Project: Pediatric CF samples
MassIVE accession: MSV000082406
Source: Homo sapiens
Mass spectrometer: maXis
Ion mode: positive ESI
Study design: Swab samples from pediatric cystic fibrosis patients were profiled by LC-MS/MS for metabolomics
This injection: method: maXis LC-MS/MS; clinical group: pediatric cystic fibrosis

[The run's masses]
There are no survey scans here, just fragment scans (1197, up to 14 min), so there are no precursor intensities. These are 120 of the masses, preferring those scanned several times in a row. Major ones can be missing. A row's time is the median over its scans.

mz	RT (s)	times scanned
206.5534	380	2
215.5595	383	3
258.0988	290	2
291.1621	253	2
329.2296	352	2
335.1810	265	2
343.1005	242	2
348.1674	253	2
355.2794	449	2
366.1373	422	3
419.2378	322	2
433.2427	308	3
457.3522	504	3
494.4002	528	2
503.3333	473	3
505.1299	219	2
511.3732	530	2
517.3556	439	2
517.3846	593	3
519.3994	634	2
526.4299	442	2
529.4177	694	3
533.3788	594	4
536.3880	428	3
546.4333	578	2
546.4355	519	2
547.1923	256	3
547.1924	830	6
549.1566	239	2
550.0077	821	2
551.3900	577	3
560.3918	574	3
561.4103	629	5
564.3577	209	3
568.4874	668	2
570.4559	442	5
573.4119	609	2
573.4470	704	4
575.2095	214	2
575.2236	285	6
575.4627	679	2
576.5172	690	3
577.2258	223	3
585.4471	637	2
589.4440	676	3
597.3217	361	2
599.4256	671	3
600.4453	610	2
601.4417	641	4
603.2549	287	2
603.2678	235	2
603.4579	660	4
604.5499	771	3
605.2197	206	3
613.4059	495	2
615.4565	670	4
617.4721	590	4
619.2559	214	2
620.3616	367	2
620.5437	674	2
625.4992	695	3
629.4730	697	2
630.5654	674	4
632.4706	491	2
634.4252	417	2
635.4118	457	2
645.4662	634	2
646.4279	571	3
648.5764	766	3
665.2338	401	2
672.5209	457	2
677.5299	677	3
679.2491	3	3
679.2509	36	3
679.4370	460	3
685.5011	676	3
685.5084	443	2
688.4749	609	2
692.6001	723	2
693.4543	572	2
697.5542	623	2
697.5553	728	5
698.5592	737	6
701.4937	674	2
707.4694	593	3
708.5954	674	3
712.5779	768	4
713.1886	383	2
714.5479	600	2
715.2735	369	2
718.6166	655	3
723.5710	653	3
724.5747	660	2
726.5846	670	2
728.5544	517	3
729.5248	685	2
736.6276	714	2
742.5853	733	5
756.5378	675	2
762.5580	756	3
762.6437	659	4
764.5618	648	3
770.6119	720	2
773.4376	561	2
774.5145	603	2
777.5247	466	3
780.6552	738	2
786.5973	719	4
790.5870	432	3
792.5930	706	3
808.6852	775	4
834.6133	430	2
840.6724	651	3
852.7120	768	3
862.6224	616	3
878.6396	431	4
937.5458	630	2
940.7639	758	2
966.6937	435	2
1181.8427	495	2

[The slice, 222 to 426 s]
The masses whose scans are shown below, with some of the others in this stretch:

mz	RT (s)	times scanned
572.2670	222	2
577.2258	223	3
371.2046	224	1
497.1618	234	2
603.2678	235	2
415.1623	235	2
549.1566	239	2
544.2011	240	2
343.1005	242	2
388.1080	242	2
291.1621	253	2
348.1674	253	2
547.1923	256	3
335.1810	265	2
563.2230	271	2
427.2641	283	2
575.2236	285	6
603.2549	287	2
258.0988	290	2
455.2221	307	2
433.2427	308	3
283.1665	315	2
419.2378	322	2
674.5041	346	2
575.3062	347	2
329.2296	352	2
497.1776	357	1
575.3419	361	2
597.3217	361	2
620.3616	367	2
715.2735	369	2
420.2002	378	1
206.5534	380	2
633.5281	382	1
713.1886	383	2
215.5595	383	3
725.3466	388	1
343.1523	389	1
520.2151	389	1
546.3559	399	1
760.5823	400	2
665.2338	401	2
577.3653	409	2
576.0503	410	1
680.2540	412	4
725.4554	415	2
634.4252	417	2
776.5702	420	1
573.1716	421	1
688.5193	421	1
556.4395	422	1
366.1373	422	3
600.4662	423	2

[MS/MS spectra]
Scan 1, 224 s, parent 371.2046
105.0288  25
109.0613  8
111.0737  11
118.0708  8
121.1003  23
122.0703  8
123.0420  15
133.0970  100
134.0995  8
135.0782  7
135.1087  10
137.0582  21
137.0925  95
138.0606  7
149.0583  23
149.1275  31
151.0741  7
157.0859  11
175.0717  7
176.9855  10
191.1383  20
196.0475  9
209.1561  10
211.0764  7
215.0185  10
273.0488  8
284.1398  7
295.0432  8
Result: The ion is C19H31O7+. Some main peaks are unassigned, so the spectrum may be mixed.

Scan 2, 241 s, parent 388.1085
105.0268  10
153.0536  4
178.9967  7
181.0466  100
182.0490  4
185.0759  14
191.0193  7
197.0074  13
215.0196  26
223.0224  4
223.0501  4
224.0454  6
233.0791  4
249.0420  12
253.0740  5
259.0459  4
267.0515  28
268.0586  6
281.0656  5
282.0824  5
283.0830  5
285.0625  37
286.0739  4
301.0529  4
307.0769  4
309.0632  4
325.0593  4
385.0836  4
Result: Level 4: C20H16F3N3S | [M+H]+.
Fragment ions: 153.0536 = C6H11F2S+; 185.0759 = C13H10F+; 215.0196 = C12H6FNS+•; 224.0454 = C7H9F3N3S+; 233.0791 = C14H14FS+; 249.0420 = C13H9F2NS+•; 267.0515 = C16H10FNS+•; 268.0586 = C16H11FNS+; 282.0824 = C16H10F2N3+; 285.0625 = C16H8F3N2+; 307.0769 = C17H14F3S+ (C3H3N3 lost); 309.0632 = C18H8F3N2+; 325.0593 = C18H11F2N2S+ (C2H6FN lost)

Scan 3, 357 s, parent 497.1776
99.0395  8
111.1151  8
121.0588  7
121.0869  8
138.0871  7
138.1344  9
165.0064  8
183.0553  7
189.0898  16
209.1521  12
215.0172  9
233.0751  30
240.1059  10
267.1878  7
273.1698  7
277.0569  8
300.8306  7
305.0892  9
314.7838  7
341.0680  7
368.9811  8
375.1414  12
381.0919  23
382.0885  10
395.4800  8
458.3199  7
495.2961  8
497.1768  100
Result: Tentative composition C25H30NaO9+. A better scan would help confirm this.

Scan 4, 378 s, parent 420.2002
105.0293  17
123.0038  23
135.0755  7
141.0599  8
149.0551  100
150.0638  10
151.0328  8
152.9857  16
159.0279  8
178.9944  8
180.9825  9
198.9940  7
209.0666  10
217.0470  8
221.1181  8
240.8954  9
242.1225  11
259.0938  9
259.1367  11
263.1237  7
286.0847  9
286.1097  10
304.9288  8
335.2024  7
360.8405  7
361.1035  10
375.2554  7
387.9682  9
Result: The ion is C22H30NO7+. A better scan would help confirm this. Some main peaks are unassigned, so the spectrum may be mixed.

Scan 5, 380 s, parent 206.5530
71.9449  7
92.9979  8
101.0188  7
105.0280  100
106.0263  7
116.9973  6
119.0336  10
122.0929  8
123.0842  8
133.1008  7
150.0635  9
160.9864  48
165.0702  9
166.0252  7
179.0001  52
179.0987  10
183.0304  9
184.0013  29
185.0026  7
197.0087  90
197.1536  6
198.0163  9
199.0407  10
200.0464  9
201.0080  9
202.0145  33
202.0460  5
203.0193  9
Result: No confident match or formula.

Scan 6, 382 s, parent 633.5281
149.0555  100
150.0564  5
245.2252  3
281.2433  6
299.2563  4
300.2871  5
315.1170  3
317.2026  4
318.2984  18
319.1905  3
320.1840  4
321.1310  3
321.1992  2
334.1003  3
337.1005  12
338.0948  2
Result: Tentative composition C36H73O8+. A better scan would help confirm this. Some main peaks are unassigned, so the spectrum may be mixed.

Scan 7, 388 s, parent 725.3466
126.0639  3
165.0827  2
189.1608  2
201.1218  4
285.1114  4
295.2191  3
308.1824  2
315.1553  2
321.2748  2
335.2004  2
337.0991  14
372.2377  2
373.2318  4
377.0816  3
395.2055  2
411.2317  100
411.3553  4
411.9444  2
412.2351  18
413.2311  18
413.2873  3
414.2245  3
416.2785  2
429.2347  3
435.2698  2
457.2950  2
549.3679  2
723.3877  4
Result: Tentative composition C38H54NaO12+.

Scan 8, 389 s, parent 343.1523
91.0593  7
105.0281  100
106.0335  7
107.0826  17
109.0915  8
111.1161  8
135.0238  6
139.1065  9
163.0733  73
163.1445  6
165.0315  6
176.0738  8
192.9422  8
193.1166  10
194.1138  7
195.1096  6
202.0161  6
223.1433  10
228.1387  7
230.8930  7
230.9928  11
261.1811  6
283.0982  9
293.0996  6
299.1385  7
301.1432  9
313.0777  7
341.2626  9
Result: The ion is C20H23O5+. A better scan would help confirm this. Some main peaks are unassigned, so the spectrum may be mixed.

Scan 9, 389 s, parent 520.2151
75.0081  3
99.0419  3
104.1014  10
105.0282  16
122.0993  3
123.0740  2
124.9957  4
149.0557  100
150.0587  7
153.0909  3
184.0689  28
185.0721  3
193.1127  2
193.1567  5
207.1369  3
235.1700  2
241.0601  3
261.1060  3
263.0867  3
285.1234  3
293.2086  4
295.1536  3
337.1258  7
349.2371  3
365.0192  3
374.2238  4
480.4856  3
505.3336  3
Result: The ion is C26H34NO10+. A better scan would help confirm this. Some main peaks are unassigned, so the spectrum may be mixed.

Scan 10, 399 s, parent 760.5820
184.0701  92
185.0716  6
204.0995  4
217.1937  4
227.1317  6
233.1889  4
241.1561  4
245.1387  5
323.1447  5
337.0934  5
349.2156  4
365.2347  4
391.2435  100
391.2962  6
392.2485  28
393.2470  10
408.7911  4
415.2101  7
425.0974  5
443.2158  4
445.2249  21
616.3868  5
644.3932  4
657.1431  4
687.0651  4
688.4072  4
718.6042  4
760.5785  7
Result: The ion is C42H83NO8P+.

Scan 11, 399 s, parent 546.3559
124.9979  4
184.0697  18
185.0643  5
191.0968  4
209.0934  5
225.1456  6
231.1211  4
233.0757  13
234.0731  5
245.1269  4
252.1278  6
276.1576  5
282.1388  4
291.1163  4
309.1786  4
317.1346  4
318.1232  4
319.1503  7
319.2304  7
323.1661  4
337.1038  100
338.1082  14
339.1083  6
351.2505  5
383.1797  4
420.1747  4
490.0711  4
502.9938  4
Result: Tentative composition C28H53NO7P+. A better scan would help confirm this. Some main peaks are unassigned, so the spectrum may be mixed.

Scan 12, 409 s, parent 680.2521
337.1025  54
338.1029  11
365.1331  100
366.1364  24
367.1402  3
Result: Candidate ion formulas, none certain: C30H43NNaO15+, score 0.20.

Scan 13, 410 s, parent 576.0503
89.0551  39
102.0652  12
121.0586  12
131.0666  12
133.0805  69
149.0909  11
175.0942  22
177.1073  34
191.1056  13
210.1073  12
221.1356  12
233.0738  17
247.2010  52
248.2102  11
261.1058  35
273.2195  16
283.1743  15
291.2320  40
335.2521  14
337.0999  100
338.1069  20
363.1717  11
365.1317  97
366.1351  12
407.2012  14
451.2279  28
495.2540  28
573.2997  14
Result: Small ions: 149.0909 C5H13N2O3+, 102.0652 C3H8N3O+.

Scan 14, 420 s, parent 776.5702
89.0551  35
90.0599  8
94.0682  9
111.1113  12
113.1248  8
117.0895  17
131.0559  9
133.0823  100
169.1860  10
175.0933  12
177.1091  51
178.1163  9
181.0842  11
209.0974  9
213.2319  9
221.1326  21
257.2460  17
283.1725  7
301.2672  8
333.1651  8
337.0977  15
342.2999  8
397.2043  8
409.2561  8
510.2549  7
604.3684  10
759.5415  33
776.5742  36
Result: Tentative composition C38H82NO14+. Some main peaks are unassigned, so the spectrum may be mixed.

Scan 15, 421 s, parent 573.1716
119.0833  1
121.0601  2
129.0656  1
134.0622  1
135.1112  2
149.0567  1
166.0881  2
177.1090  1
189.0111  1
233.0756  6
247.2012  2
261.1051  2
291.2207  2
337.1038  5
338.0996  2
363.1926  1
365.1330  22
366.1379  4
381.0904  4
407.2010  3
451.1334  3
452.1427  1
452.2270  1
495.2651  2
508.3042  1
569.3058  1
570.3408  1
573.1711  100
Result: Likely formula C30H30O10 ([M+Na]+, ion C30H30NaO10+). Another ion of the same compound would help confirm this. Estimated probability 0.92.
Fragment ions: 149.0567 = C7H10NaO2+; 451.1334 = C23H24NaO8+; 573.1711 = C30H30NaO10+ (precursor)

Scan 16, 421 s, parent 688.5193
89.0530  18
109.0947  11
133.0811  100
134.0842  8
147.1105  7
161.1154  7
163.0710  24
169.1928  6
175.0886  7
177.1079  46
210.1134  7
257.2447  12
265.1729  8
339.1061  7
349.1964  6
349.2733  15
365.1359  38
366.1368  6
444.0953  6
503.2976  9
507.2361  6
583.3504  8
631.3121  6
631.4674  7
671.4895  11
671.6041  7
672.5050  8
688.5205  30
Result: Tentative composition C34H74NO12+. A better scan would help confirm this. Some main peaks are unassigned, so the spectrum may be mixed.

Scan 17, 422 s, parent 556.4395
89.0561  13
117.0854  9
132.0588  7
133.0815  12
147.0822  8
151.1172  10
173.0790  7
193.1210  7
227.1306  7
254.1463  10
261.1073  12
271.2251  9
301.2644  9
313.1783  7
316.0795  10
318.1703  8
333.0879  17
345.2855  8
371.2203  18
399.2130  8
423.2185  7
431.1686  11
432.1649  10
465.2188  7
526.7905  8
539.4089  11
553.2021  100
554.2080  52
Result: Likely formula C28H58O9 ([M+NH4]+, ion C28H62NO9+). Some main peaks are unassigned, so the spectrum may be mixed.

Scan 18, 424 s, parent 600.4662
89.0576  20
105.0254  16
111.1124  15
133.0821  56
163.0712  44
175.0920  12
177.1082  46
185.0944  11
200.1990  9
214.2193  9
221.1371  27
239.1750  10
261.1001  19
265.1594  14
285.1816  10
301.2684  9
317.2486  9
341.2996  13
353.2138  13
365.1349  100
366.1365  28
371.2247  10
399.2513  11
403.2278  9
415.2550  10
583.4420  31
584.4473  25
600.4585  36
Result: The ion is C30H66NO10+. A better scan would help confirm this. Some main peaks are unassigned, so the spectrum may be mixed.

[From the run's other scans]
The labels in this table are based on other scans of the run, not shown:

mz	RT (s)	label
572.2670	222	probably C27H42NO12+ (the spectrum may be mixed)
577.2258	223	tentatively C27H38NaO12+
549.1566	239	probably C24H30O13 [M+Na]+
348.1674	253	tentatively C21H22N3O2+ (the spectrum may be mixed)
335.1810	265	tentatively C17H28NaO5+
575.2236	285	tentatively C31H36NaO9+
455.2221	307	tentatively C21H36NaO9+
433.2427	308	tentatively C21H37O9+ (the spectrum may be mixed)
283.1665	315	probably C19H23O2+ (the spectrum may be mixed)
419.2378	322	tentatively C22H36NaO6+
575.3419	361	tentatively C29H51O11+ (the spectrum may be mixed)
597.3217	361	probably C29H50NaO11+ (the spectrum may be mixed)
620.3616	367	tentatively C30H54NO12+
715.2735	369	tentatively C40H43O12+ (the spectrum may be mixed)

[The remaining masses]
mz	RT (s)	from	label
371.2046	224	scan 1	probably C19H31O7+ (the spectrum may be mixed)
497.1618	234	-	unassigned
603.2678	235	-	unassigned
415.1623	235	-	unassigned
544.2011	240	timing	probably [M+NH4]+ of the molecule that gives 549.1566 (C24H30O13)
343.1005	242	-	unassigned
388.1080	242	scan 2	probably C20H16F3N3S [M+H]+
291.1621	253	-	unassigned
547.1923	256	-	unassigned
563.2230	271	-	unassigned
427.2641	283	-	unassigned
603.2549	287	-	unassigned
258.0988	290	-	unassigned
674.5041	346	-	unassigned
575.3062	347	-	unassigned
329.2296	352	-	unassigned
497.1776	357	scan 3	tentatively C25H30NaO9+
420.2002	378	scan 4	probably C22H30NO7+ (the spectrum may be mixed)
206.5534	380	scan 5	unassigned
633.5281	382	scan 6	tentatively C36H73O8+ (the spectrum may be mixed)
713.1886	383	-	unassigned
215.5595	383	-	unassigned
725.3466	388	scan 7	tentatively C38H54NaO12+
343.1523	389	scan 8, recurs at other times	probably C20H23O5+ (the spectrum may be mixed) (perhaps background, or a peak's tail)
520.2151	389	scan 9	probably C26H34NO10+ (the spectrum may be mixed)
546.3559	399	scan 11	tentatively C28H53NO7P+ (the spectrum may be mixed)
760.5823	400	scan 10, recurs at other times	probably C42H83NO8P+ (perhaps background, or a peak's tail)
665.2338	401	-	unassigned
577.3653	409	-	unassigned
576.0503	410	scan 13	unassigned
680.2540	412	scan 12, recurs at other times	unassigned (perhaps background, or a peak's tail)
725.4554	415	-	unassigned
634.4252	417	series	likely a PEG-type polymer or detergent, in a series with steps of C2H4O
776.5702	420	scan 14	tentatively C38H82NO14+ (the spectrum may be mixed)
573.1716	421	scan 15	probably C30H30O10 [M+Na]+
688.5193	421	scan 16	tentatively C34H74NO12+ (the spectrum may be mixed)
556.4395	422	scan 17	probably C28H58O9 [M+NH4]+ (the spectrum may be mixed)
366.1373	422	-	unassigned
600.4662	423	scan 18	probably C30H66NO10+ (the spectrum may be mixed)

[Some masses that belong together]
- At 239 s, 2 masses probably come from one molecule, C24H30O13: 549.1566 [M+Na]+ and 544.2011 [M+NH4]+.